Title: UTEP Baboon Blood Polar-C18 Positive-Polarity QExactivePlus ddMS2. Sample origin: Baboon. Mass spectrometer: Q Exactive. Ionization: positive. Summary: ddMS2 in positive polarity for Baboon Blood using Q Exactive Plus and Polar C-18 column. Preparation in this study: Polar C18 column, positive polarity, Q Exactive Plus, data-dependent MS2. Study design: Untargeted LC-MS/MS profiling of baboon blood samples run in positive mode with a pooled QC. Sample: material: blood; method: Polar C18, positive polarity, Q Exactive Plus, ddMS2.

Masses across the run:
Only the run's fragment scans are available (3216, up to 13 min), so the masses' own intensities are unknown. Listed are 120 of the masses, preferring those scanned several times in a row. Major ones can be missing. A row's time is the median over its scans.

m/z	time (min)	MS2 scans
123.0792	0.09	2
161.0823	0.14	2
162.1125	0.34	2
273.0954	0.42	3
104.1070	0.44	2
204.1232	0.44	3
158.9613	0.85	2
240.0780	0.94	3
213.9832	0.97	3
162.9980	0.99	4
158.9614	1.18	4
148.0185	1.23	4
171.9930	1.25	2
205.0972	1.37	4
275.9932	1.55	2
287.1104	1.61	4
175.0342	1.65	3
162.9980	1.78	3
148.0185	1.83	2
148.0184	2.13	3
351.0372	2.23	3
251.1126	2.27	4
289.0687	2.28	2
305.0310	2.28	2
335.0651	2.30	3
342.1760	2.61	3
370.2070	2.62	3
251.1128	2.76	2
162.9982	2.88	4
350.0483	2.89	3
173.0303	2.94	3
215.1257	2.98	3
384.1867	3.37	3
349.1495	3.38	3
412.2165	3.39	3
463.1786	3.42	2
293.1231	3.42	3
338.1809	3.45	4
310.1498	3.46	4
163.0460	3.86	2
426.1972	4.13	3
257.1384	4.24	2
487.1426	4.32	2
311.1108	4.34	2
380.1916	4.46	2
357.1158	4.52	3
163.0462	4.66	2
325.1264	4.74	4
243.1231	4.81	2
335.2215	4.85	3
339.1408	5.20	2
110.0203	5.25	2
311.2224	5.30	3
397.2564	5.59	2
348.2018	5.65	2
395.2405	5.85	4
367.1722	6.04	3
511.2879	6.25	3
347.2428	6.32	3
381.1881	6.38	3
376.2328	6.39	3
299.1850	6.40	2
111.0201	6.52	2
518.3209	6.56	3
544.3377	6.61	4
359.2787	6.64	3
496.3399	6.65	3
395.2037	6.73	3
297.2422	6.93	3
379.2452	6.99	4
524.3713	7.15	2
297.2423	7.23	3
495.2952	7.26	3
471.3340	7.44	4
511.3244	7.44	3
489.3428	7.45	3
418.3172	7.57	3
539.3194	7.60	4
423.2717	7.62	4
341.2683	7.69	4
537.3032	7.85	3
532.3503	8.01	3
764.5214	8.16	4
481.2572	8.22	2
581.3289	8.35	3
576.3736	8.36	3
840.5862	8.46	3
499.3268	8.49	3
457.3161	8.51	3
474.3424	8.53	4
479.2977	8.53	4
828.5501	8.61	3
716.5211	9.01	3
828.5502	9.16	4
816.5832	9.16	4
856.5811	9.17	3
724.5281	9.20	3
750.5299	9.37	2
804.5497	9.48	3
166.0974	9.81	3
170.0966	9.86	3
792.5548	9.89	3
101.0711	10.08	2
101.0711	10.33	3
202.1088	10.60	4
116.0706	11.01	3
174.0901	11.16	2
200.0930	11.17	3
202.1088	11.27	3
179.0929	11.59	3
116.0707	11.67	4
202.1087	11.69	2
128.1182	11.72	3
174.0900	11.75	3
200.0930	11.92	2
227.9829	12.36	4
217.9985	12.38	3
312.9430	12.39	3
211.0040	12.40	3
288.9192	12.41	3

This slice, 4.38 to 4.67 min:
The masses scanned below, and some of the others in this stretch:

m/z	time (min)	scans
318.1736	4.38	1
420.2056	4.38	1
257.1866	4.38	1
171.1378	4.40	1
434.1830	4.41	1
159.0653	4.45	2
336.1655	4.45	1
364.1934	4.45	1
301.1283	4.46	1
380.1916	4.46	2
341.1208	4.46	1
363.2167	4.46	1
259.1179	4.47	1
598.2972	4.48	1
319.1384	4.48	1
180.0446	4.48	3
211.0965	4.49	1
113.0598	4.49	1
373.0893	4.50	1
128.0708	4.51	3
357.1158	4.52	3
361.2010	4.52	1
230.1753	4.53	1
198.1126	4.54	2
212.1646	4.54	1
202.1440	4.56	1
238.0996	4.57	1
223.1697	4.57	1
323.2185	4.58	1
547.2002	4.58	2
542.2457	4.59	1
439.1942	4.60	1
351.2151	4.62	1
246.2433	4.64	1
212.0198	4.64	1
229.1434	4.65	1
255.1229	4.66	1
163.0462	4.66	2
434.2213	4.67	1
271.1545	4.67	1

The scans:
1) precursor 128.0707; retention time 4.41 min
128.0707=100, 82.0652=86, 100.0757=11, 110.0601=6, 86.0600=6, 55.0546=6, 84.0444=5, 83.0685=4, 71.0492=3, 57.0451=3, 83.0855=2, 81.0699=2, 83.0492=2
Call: The ion is C6H10NO2+. Likely class: Carboxylic acids and derivatives.
Peak formulas, by exact mass:
m/z 55.0546 C4H7+ loss of C2H3NO2
m/z 82.0652 C5H8N+ loss of CH2O2
m/z 84.0444 C4H6NO+ loss of C2H4O
m/z 86.0600 C4H8NO+ loss of C2H2O
m/z 100.0757 C5H10NO+ loss of CO
m/z 110.0601 C6H8NO+ loss of H2O
m/z 128.0707 precursor

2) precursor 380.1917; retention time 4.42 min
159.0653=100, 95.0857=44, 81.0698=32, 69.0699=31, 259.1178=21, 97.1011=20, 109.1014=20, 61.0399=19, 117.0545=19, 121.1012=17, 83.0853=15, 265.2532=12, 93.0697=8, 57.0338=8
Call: Ion formula probably C16H30NO9+.
Peak formulas, by exact mass:
m/z 57.0338 C3H5O+
m/z 69.0699 C5H9+
m/z 81.0698 C6H9+
m/z 83.0853 C6H11+
m/z 93.0697 C7H9+
m/z 95.0857 C7H11+
m/z 97.1011 C7H13+
m/z 109.1014 C8H13+
m/z 117.0545 C5H9O3+
m/z 121.1012 C9H13+
m/z 159.0653 C7H11O4+
m/z 259.1178 C12H19O6+ loss of C4H11NO3

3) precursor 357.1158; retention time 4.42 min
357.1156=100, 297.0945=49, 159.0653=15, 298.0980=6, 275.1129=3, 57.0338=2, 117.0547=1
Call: Ion C14H22NaO9+, likely [M+Na]+ of C14H22O9; structure open.
Structure candidates for C14H22O9 [M+Na]+, most likely first:
[2-acetyloxy-3-(2,3-diacetyloxypropoxy)propyl] acetate, CC(=O)OCC(COCC(COC(C)=O)OC(C)=O)OC(C)=O: 0.43
CC(=O)OCC(COC(C)=O)OCC(COC(C)=O)OC(C)=O: 0.13
CC(=O)OCC(COC(C)=O)OC(COC(C)=O)COC(C)=O: 0.09
not listed: 0.35
Peak formulas, by exact mass:
m/z 159.0653 C7H11O4+ loss of C7H11NaO5
m/z 275.1129 C12H19O7+ loss of C2H3NaO2
m/z 297.0945 C12H18NaO7+ loss of C2H4O2
m/z 357.1156 precursor

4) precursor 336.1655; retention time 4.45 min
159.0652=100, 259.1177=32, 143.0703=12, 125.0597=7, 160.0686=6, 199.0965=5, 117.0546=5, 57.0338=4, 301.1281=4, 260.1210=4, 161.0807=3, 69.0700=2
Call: Ion C14H26NO8+, likely [M+NH4]+ of C14H22O8; structure open.
Structure candidates for C14H22O8 [M+NH4]+, most likely first:
CC(=O)OCC(COC(C)=O)OC(=O)CCC(C)CC(=O)O: 0.09
CC(=O)OCC(COC(C)=O)OC(=O)CCCCCC(=O)O (in silico): 0.08
CC(=O)OCC(COC(=O)CCCCCC(=O)O)OC(C)=O (in silico): 0.05
not listed: 0.78
Peak formulas, by exact mass:
m/z 57.0338 C3H5O+
m/z 117.0546 C5H9O3+
m/z 125.0597 C7H9O2+
m/z 143.0703 C7H11O3+ loss of C7H15NO5
m/z 159.0652 C7H11O4+ loss of C7H15NO4
m/z 199.0965 C10H15O4+ loss of C4H11NO4
m/z 259.1177 C12H19O6+ loss of C2H7NO2
m/z 301.1281 C14H21O7+ loss of H2O + NH3

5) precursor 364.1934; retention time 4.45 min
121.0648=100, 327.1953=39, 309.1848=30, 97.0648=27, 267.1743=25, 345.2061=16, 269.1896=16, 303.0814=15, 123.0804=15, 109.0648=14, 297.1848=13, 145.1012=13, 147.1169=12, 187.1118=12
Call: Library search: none. Formula: undetermined. Low-mass fragments fit 147.1169 C11H15+, 145.1012 C11H13+, 123.0804 C8H11O+, 121.0648 C8H9O+, 109.0648 C7H9O+, 97.0648 C6H9O+.

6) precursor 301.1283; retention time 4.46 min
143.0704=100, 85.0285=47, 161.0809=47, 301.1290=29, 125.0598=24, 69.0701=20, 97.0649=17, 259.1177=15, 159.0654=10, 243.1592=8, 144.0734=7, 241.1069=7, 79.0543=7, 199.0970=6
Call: Appears at about the same time as scan 4, and the two masses fit one molecule, C14H22O8, as [M+NH4]+ there and [M+H-H2O]+ here. The ion is then C14H21O7+.
Structure candidates for C14H20O7 [M+H]+, most likely first:
O=C(OCC1CO1)C1CCC(C(=O)OCC2CO2)C(O)C1: 0.15
O=C(OCC1CO1)C1CCC(O)CC1C(=O)OCC1CO1: 0.05
not listed: 0.80
Peak formulas, by exact mass:
m/z 69.0701 C5H9+
m/z 79.0543 C6H7+
m/z 85.0285 C4H5O2+
m/z 97.0649 C6H9O+
m/z 125.0598 C7H9O2+ loss of C7H12O5
m/z 143.0704 C7H11O3+ loss of C7H10O4
m/z 159.0654 C7H11O4+ loss of C7H10O3
m/z 161.0809 C7H13O4+ loss of C7H8O3
m/z 199.0970 C10H15O4+ loss of C4H6O3
m/z 241.1069 C12H17O5+ loss of C2H4O2
m/z 259.1177 C12H19O6+ loss of C2H2O
m/z 301.1290 precursor

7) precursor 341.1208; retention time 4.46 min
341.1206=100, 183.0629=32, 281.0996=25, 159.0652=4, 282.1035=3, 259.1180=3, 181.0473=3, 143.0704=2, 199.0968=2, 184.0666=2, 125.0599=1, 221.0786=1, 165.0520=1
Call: Elutes with scan 4, and the two masses fit one molecule, C14H22O8, as [M+NH4]+ there and [M+Na]+ here. That would make the ion C14H22NaO8+.
Structure candidates for C14H22O8 [M+Na]+, most likely first:
CC(=O)OCC(COC(=O)CCCCCC(=O)O)OC(C)=O (in silico): 0.10
CC(=O)OCC(COC(C)=O)OC(=O)CCC(C)CC(=O)O: 0.07
CC(=O)OCC(COC(C)=O)OC(=O)CCCCCC(=O)O (in silico): 0.05
not listed: 0.78
Peak formulas, by exact mass:
m/z 143.0704 C7H11O3+ loss of C7H11NaO5
m/z 159.0652 C7H11O4+ loss of C7H11NaO4
m/z 181.0473 C7H10NaO4+ loss of C7H12O4
m/z 183.0629 C7H12NaO4+ loss of C7H10O4
m/z 199.0968 C10H15O4+ loss of C4H7NaO4
m/z 259.1180 C12H19O6+ loss of C2H3NaO2
m/z 281.0996 C12H18NaO6+ loss of C2H4O2
m/z 341.1206 precursor

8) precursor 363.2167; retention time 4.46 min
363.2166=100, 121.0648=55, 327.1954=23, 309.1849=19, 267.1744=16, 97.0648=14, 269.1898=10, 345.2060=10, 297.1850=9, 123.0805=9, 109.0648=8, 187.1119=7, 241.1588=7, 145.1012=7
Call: Neutral formula C21H30O5 ([M+H]+); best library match Hydrocortisone, SMILES CC12CCC(=O)C=C1CCC1C2C(O)CC2(C)C1CCC2(O)C(=O)CO.
Peak formulas, by exact mass:
m/z 97.0648 C6H9O+
m/z 109.0648 C7H9O+
m/z 121.0648 C8H9O+
m/z 123.0805 C8H11O+
m/z 145.1012 C11H13+
m/z 187.1119 C13H15O+ loss of C8H16O4
m/z 241.1588 C17H21O+ loss of C4H10O4
m/z 267.1744 C19H23O+
m/z 269.1898 C19H25O+ loss of C2H6O4
m/z 297.1850 C20H25O2+
m/z 309.1849 C21H25O2+ loss of 3 H2O
m/z 327.1954 C21H27O3+ loss of 2 H2O
m/z 345.2060 C21H29O4+ loss of H2O
m/z 363.2166 precursor

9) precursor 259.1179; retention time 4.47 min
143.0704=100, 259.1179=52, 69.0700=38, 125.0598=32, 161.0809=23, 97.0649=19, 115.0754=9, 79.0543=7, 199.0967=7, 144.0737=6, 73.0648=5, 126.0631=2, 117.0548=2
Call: Ion C12H19O6+, likely [M+H]+ of C12H18O6; structure open.
Peak formulas, by exact mass:
m/z 69.0700 C5H9+ loss of C7H10O6
m/z 73.0648 C4H9O+ loss of C8H10O5
m/z 79.0543 C6H7+ loss of C6H12O6
m/z 97.0649 C6H9O+ loss of C6H10O5
m/z 115.0754 C6H11O2+ loss of C6H8O4
m/z 125.0598 C7H9O2+ loss of C5H10O4
m/z 143.0704 C7H11O3+ loss of C5H8O3
m/z 161.0809 C7H13O4+ loss of C5H6O2
m/z 199.0967 C10H15O4+ loss of C2H4O2
m/z 259.1179 precursor

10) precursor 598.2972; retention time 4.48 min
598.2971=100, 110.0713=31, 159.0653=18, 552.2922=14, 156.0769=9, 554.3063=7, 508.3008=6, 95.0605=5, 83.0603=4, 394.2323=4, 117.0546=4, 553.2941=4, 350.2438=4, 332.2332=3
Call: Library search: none. Ranked ion formulas (unconfirmed): C28H44N3O11+, score 0.49. Mass differences fit CO2 to 554.3063, CH2O2 to 552.2922. Low-mass fragments fit 159.0653 C7H11O4+, 156.0769 C6H10N3O2+, 117.0546 C5H9O3+, 110.0713 C5H8N3+, 95.0605 C5H7N2+, 83.0603 C4H7N2+.

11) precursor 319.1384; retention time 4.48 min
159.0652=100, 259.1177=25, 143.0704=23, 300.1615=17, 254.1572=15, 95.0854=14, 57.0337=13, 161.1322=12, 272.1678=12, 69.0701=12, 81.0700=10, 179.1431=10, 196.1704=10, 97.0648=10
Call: Appears at about the same time as scan 4, and together they fit one molecule, C14H22O8, as [M+NH4]+ there and [M+H]+ here. The ion is then C14H23O8+.
Structure candidates for C14H22O8 [M+H]+, most likely first:
CC(=O)OCC(COC(C)=O)OC(=O)CCCCCC(=O)O (in silico): 0.08
CC(=O)OCC(COC(=O)CCCCCC(=O)O)OC(C)=O (in silico): 0.06
not listed: 0.86
Peak formulas, by exact mass:
m/z 57.0337 C3H5O+
m/z 69.0701 C5H9+
m/z 81.0700 C6H9+
m/z 95.0854 C7H11+
m/z 97.0648 C6H9O+
m/z 143.0704 C7H11O3+ loss of C7H12O5
m/z 159.0652 C7H11O4+ loss of C7H12O4
m/z 161.1322 C12H17+ loss of C2H6O8
m/z 179.1431 C12H19O+ loss of C2H4O7
m/z 259.1177 C12H19O6+ loss of C2H4O2

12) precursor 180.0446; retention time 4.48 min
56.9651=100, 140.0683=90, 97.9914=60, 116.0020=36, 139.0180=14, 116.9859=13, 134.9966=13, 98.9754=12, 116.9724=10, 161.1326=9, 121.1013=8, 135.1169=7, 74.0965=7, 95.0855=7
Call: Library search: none. Formula: undetermined.

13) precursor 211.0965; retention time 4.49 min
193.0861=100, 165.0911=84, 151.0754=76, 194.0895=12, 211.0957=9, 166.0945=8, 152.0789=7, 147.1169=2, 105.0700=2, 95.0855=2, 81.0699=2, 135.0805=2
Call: [M+H]+ of C11H14O4; a weak lead is 3-(3,5-dimethoxyphenyl)propanoic acid, COc1cc(CCC(=O)O)cc(OC)c1 or something close to it.
Structure candidates for C11H14O4 [M+H]+, most likely first:
3-(3,5-dimethoxyphenyl)propanoic acid, COc1cc(CCC(=O)O)cc(OC)c1: 0.38
not listed: 0.62
Peak formulas, by exact mass:
m/z 151.0754 C9H11O2+ loss of C2H4O2
m/z 165.0911 C10H13O2+ loss of CH2O2
m/z 193.0861 C11H13O3+ loss of H2O
m/z 211.0957 precursor

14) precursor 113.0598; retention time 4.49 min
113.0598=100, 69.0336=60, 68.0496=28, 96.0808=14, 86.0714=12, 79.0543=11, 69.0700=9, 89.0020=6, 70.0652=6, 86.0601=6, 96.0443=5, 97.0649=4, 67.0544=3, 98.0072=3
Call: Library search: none. Formula: undetermined. Mass differences fit CO2 to 69.0700. Low-mass fragments fit 97.0649 C6H9O+, 79.0543 C6H7+, 69.0700 C5H9+, 69.0336 C4H5O+, 68.0496 C4H6N+, 67.0544 C5H7+.

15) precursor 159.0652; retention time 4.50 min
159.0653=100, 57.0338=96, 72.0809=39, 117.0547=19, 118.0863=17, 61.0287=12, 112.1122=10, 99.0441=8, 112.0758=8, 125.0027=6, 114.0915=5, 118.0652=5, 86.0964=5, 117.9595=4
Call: The ion is C7H11O4+.
Structure candidates, most likely first:
2-acetyloxyprop-1-enyl acetate, CC(=O)OC=C(C)OC(C)=O as [M+H]+: 0.14
[(E)-3-acetyloxyprop-2-enyl] acetate, CC(=O)OC=CCOC(C)=O as [M+H]+: 0.13
Glyceryl diacetate, CC(=O)OCC(CO)OC(C)=O as [M+H-H2O]+: 0.05
not listed: 0.68
Peak formulas, by exact mass:
m/z 57.0338 C3H5O+ loss of C4H6O3
m/z 61.0287 C2H5O2+ loss of C5H6O2
m/z 99.0441 C5H7O2+ loss of C2H4O2
m/z 117.0547 C5H9O3+ loss of C2H2O
m/z 159.0653 precursor

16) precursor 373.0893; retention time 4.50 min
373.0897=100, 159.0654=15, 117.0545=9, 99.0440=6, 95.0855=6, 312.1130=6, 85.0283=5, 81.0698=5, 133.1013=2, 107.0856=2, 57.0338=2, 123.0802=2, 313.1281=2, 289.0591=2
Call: Elutes with scan 3, and the two masses fit one molecule, C14H22O9, as [M+Na]+ there and [M+K]+ here. Going by this scan only: Ion formula probably C17H18NaO8+.
Peak formulas, by exact mass:
m/z 57.0338 C3H5O+
m/z 81.0698 C6H9+
m/z 85.0283 C4H5O2+
m/z 95.0855 C7H11+
m/z 99.0440 C5H7O2+
m/z 107.0856 C8H11+
m/z 117.0545 C5H9O3+
m/z 123.0802 C8H11O+
m/z 133.1013 C10H13+
m/z 159.0654 C7H11O4+
m/z 373.0897 precursor

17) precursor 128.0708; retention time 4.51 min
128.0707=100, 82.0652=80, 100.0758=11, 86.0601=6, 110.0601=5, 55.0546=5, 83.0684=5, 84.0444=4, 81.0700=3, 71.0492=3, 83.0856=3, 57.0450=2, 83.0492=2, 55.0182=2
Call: The ion is C6H10NO2+.
Peak formulas, by exact mass:
m/z 55.0546 C4H7+ loss of C2H3NO2
m/z 82.0652 C5H8N+ loss of CH2O2
m/z 84.0444 C4H6NO+ loss of C2H4O
m/z 86.0601 C4H8NO+ loss of C2H2O
m/z 100.0758 C5H10NO+ loss of CO
m/z 110.0601 C6H8NO+ loss of H2O
m/z 128.0707 precursor

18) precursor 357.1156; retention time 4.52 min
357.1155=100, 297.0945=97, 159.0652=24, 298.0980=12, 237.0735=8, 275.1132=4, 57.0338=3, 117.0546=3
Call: Ion C14H22NaO9+, likely [M+Na]+ of C14H22O9; structure open.
Structure candidates for C14H22O9 [M+Na]+, most likely first:
[2-acetyloxy-3-(2,3-diacetyloxypropoxy)propyl] acetate, CC(=O)OCC(COCC(COC(C)=O)OC(C)=O)OC(C)=O: 0.43
CC(=O)OCC(COC(C)=O)OCC(COC(C)=O)OC(C)=O: 0.13
CC(=O)OCC(COC(C)=O)OC(COC(C)=O)COC(C)=O: 0.09
not listed: 0.35
Peak formulas, by exact mass:
m/z 159.0652 C7H11O4+ loss of C7H11NaO5
m/z 237.0735 C10H14NaO5+ loss of C4H8O4
m/z 275.1132 C12H19O7+ loss of C2H3NaO2
m/z 297.0945 C12H18NaO7+ loss of C2H4O2
m/z 357.1155 precursor

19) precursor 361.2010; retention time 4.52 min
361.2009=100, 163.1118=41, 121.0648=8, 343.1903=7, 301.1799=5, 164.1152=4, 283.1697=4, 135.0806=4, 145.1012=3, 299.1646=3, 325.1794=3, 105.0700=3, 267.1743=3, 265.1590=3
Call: [M+H]+ of Cortisone (C21H28O5); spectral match. CC12CCC(=O)C=C1CCC1C2C(=O)CC2(C)C1CCC2(O)C(=O)CO.
Peak formulas, by exact mass:
m/z 105.0700 C8H9+
m/z 121.0648 C8H9O+
m/z 135.0806 C9H11O+
m/z 145.1012 C11H13+
m/z 163.1118 C11H15O+ loss of C10H14O4
m/z 265.1590 C19H21O+
m/z 267.1743 C19H23O+ loss of C2H6O4
m/z 283.1697 C19H23O2+ loss of C2H6O3
m/z 299.1646 C19H23O3+ loss of C2H6O2
m/z 301.1799 C19H25O3+ (*C1(O)CCC2C3CCC4=CC(=O)CCC4(C)C3C(=O)CC21C)
m/z 325.1794 C21H25O3+ loss of 2 H2O
m/z 343.1903 C21H27O4+ loss of H2O
m/z 361.2009 precursor

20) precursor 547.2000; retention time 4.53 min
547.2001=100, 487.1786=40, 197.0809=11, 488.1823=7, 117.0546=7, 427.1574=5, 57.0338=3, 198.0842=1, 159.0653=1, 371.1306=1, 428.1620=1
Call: Ion C22H36NaO14+, likely [M+Na]+ of C22H36O14; structure open.
Peak formulas, by exact mass:
m/z 57.0338 C3H5O+
m/z 117.0546 C5H9O3+
m/z 197.0809 C10H13O4+
m/z 427.1574 C18H28NaO10+ loss of C4H8O4
m/z 487.1786 C20H32NaO12+ loss of C2H4O2
m/z 547.2001 precursor

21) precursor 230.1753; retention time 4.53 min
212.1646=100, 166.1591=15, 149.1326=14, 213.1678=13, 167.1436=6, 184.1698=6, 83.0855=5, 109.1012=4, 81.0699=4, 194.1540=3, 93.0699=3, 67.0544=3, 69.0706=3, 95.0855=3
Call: Ion C12H24NO3+, likely [M+H]+ of C12H23NO3; structure open. Likely class: Fatty Acyls.
Structure candidates for C12H23NO3 [M+H]+, most likely first:
12-amino-12-oxododecanoic acid, NC(=O)CCCCCCCCCCC(=O)O (in silico): 0.21
not listed: 0.79
Peak formulas, by exact mass:
m/z 83.0855 C6H11+ loss of C6H13NO3
m/z 149.1326 C11H17+
m/z 166.1591 C11H20N+ loss of CH2O2 + H2O
m/z 167.1436 C11H19O+ loss of CH5NO2
m/z 184.1698 C11H22NO+ loss of CH2O2
m/z 212.1646 C12H22NO2+ loss of H2O

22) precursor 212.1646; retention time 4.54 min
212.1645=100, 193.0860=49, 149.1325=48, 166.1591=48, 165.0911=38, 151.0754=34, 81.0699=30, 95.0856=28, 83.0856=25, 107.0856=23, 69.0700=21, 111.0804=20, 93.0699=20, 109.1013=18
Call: Elutes with scan 21, and the two masses fit one molecule, C12H23NO3, as [M+H]+ there and [M+H-H2O]+ here. So this ion is probably C12H22NO2+.
Peak formulas, by exact mass:
m/z 69.0700 C5H9+ loss of C7H13NO2
m/z 81.0699 C6H9+ loss of C6H13NO2
m/z 83.0856 C6H11+ loss of C6H11NO2
m/z 93.0699 C7H9+ loss of C5H13NO2
m/z 95.0856 C7H11+ loss of C5H11NO2
m/z 107.0856 C8H11+ loss of C4H11NO2
m/z 109.1013 C8H13+ loss of C4H9NO2
m/z 111.0804 C7H11O+ loss of C5H11NO
m/z 149.1325 C11H17+ loss of CH5NO2
m/z 166.1591 C11H20N+ loss of CH2O2
m/z 212.1645 precursor

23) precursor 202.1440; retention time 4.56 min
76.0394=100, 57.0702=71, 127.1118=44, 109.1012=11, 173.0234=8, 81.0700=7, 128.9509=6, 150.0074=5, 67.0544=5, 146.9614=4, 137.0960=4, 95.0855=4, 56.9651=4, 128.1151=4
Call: Ion C10H20NO3+, likely [M+H]+ of C10H19NO3; structure open.
Structure candidates for C10H19NO3 [M+H]+, most likely first:
Capryloylglycine, CCCCCCCC(=O)NCC(=O)O: 0.48
not listed: 0.52
Peak formulas, by exact mass:
m/z 57.0702 C4H9+ loss of C6H11NO3
m/z 67.0544 C5H7+ loss of C5H13NO3
m/z 76.0394 C2H6NO2+ loss of C8H14O
m/z 81.0700 C6H9+ loss of C4H11NO3
m/z 95.0855 C7H11+ loss of C3H9NO3
m/z 109.1012 C8H13+ loss of C2H7NO3
m/z 127.1118 C8H15O+ loss of C2H5NO2
m/z 137.0960 C9H13O+

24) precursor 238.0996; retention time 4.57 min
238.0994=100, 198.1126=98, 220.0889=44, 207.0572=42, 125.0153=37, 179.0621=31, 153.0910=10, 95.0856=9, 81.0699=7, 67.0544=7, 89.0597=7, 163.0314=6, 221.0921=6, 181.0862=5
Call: Likely Ketamine, CNC1(c2ccccc2Cl)CCCCC1=O (C13H16ClNO, [M+H]+). Likely class: Benzene and substituted derivatives.
Structure candidates for C13H16ClNO [M+H]+, most likely first:
Ketamine, CNC1(c2ccccc2Cl)CCCCC1=O: 0.82
1-(2-Chloro-N-methylbenzimidoyl)cyclopentanol, CN=C(c1ccccc1Cl)C1(O)CCCC1: 0.05
1-(2-chlorophenyl)-2-methyliminocyclohexan-1-ol, CN=C1CCCCC1(O)c1ccccc1Cl: 0.04
not listed: 0.09
Peak formulas, by exact mass:
m/z 67.0544 C5H7+ loss of C8H10ClNO
m/z 81.0699 C6H9+ loss of C7H8ClNO
m/z 95.0856 C7H11+ loss of C6H6ClNO
m/z 125.0153 C7H6Cl+ chlorobenzyl
m/z 163.0314 C10H8Cl+ loss of C3H9NO
m/z 179.0621 C11H12Cl+ loss of C2H5NO
m/z 207.0572 C12H12ClO+ loss of CH5N
m/z 220.0889 C13H15ClN+ loss of H2O
m/z 238.0994 precursor

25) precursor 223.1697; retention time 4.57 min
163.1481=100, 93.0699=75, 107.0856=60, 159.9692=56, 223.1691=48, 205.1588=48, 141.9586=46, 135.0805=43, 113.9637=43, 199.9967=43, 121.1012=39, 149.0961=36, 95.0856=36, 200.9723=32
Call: The ion is C14H23O2+.
Peak formulas, by exact mass:
m/z 93.0699 C7H9+ loss of C7H14O2
m/z 95.0856 C7H11+ loss of C7H12O2
m/z 107.0856 C8H11+ loss of C6H12O2
m/z 121.1012 C9H13+ loss of C5H10O2
m/z 135.0805 C9H11O+ loss of C5H12O
m/z 149.0961 C10H13O+ loss of C4H10O
m/z 163.1481 C12H19+ loss of C2H4O2
m/z 205.1588 C14H21O+ loss of H2O
m/z 223.1691 precursor

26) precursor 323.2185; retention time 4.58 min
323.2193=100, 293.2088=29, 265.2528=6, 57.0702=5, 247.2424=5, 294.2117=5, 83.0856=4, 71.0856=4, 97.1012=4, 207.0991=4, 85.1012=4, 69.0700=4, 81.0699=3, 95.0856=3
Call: Ion formula probably C17H32NaO4+. The call may need more than this one scan.
Peak formulas, by exact mass:
m/z 57.0702 C4H9+
m/z 69.0700 C5H9+
m/z 71.0856 C5H11+
m/z 81.0699 C6H9+
m/z 83.0856 C6H11+
m/z 85.1012 C6H13+
m/z 95.0856 C7H11+
m/z 97.1012 C7H13+
m/z 207.0991 C10H16NaO3+ loss of C7H16O
m/z 293.2088 C16H30NaO3+ loss of CH2O
m/z 323.2193 precursor

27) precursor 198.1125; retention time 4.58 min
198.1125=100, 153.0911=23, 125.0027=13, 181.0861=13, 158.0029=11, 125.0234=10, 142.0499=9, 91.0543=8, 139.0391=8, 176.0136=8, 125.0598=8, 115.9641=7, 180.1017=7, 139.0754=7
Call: Ion formula probably C10H16NO3+.
Peak formulas, by exact mass:
m/z 91.0543 C7H7+ loss of C3H9NO3
m/z 125.0234 C6H5O3+ loss of C4H11N
m/z 125.0598 C7H9O2+ loss of C3H7NO
m/z 139.0391 C7H7O3+ loss of C3H9N
m/z 139.0754 C8H11O2+ loss of C2H5NO
m/z 142.0499 C6H8NO3+ loss of C4H8
m/z 153.0911 C9H13O2+ loss of CH3NO
m/z 180.1017 C10H14NO2+ loss of H2O
m/z 181.0861 C10H13O3+ loss of NH3
m/z 198.1125 precursor

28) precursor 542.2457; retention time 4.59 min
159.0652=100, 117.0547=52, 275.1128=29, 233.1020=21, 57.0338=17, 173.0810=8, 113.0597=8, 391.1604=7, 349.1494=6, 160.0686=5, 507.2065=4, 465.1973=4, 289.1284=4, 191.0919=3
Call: Appears at about the same time as scan 20, and together they fit one molecule, C22H36O14, as [M+Na]+ there and [M+NH4]+ here. So this ion is probably C22H40NO14+.
Peak formulas, by exact mass:
m/z 57.0338 C3H5O+
m/z 113.0597 C6H9O2+
m/z 117.0547 C5H9O3+
m/z 159.0652 C7H11O4+
m/z 173.0810 C8H13O4+
m/z 233.1020 C10H17O6+
m/z 275.1128 C12H19O7+
m/z 349.1494 C15H25O9+ loss of C7H15NO5
m/z 391.1604 C17H27O10+ loss of C5H13NO4
m/z 465.1973 C20H33O12+ loss of C2H7NO2
m/z 507.2065 C22H35O13+ loss of H2O + NH3

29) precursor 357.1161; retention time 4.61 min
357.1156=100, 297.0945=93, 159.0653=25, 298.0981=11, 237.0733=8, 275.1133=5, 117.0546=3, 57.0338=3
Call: Ion C14H22NaO9+, likely [M+Na]+ of C14H22O9; structure open.
Structure candidates for C14H22O9 [M+Na]+, most likely first:
[2-acetyloxy-3-(2,3-diacetyloxypropoxy)propyl] acetate, CC(=O)OCC(COCC(COC(C)=O)OC(C)=O)OC(C)=O: 0.43
CC(=O)OCC(COC(C)=O)OCC(COC(C)=O)OC(C)=O: 0.13
CC(=O)OCC(COC(C)=O)OC(COC(C)=O)COC(C)=O: 0.09
not listed: 0.35
Peak formulas, by exact mass:
m/z 159.0653 C7H11O4+ loss of C7H11NaO5
m/z 237.0733 C10H14NaO5+ loss of C4H8O4
m/z 275.1133 C12H19O7+ loss of C2H3NaO2
m/z 297.0945 C12H18NaO7+ loss of C2H4O2
m/z 357.1156 precursor

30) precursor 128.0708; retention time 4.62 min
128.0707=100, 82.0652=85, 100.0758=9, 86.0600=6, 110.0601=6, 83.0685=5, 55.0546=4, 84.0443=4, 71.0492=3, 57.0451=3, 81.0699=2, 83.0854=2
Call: The ion is C6H10NO2+. Likely class: Carboxylic acids and derivatives.
Peak formulas, by exact mass:
m/z 55.0546 C4H7+ loss of C2H3NO2
m/z 82.0652 C5H8N+ loss of CH2O2
m/z 84.0443 C4H6NO+ loss of C2H4O
m/z 86.0600 C4H8NO+ loss of C2H2O
m/z 100.0758 C5H10NO+ loss of CO
m/z 110.0601 C6H8NO+ loss of H2O
m/z 128.0707 precursor

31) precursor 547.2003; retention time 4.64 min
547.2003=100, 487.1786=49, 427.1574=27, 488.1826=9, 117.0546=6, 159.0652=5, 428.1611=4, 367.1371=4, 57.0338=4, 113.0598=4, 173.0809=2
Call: Ion C22H36NaO14+, likely [M+Na]+ of C22H36O14; structure open. Likely class: Glycerolipids.
Peak formulas, by exact mass:
m/z 57.0338 C3H5O+
m/z 113.0598 C6H9O2+
m/z 117.0546 C5H9O3+
m/z 159.0652 C7H11O4+
m/z 173.0809 C8H13O4+
m/z 367.1371 C16H24NaO8+ loss of C6H12O6
m/z 427.1574 C18H28NaO10+ loss of C4H8O4
m/z 487.1786 C20H32NaO12+ loss of C2H4O2
m/z 547.2003 precursor

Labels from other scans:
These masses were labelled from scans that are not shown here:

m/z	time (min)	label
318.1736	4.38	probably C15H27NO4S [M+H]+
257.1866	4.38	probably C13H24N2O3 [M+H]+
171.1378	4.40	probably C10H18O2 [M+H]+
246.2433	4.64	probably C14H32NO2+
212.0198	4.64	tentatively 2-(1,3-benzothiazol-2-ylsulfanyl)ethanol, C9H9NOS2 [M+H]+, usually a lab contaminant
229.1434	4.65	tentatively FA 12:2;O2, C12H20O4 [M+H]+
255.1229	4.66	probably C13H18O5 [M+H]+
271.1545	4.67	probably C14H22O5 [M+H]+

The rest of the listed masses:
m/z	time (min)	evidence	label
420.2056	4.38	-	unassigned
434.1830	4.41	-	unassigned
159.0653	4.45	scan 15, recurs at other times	C7H11O4+ (perhaps background, or a peak's tail)
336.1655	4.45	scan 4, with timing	probably [M+NH4]+ of the molecule that gives 319.1384 (C14H22O8)
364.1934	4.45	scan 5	unassigned
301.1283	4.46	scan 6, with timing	probably [M+H-H2O]+ of the molecule that gives 319.1384 (C14H22O8)
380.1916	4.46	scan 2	tentatively C16H30NO9+
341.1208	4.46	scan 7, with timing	probably [M+Na]+ of the molecule that gives 319.1384 (C14H22O8)
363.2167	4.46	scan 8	putatively Hydrocortisone, C21H30O5 [M+H]+
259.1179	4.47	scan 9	probably C12H18O6 [M+H]+
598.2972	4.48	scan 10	unassigned
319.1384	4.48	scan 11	probably C14H22O8 [M+H]+
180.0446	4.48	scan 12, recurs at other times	unassigned (perhaps background, or a peak's tail)
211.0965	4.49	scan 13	tentatively 3-(3,5-dimethoxyphenyl)propanoic acid or an isomer, C11H14O4 [M+H]+
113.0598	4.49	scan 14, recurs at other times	unassigned (perhaps background, or a peak's tail)
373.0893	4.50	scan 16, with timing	tentatively C17H18NaO8+, though it may just be [M+K]+ of the molecule that gives 357.1158 (C14H22O9)
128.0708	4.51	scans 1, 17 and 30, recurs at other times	C6H10NO2+ (perhaps background, or a peak's tail)
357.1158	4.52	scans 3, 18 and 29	probably C14H22O9 [M+Na]+
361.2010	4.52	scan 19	putatively Cortisone, C21H28O5 [M+H]+
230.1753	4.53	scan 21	probably C12H23NO3 [M+H]+
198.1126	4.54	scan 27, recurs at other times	tentatively C10H16NO3+ (perhaps background, or a peak's tail)
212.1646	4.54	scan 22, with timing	probably [M+H-H2O]+ of the molecule that gives 230.1753 (C12H23NO3)
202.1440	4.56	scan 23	probably C10H19NO3 [M+H]+
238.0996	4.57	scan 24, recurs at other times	likely Ketamine, C13H16ClNO [M+H]+ (perhaps background, or a peak's tail)
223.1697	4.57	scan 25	C14H23O2+
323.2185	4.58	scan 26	tentatively C17H32NaO4+
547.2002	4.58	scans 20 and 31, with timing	probably [M+Na]+ of the molecule that gives 542.2457 (C22H36O14)
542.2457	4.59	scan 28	probably C22H36O14 [M+NH4]+
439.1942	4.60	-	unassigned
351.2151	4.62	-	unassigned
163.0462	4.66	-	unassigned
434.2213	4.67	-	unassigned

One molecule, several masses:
- At 4.48 min, 4 masses probably come from one molecule, C14H22O8: 319.1384 [M+H]+, 341.1208 [M+Na]+, 336.1655 [M+NH4]+ and 301.1283 [M+H-H2O]+.
- At 4.53 min, 2 masses probably come from one molecule, C12H23NO3: 230.1753 [M+H]+ and 212.1646 [M+H-H2O]+.
- At 4.59 min, 2 masses probably come from one molecule, C22H36O14: 542.2457 [M+NH4]+ and 547.2002 [M+Na]+.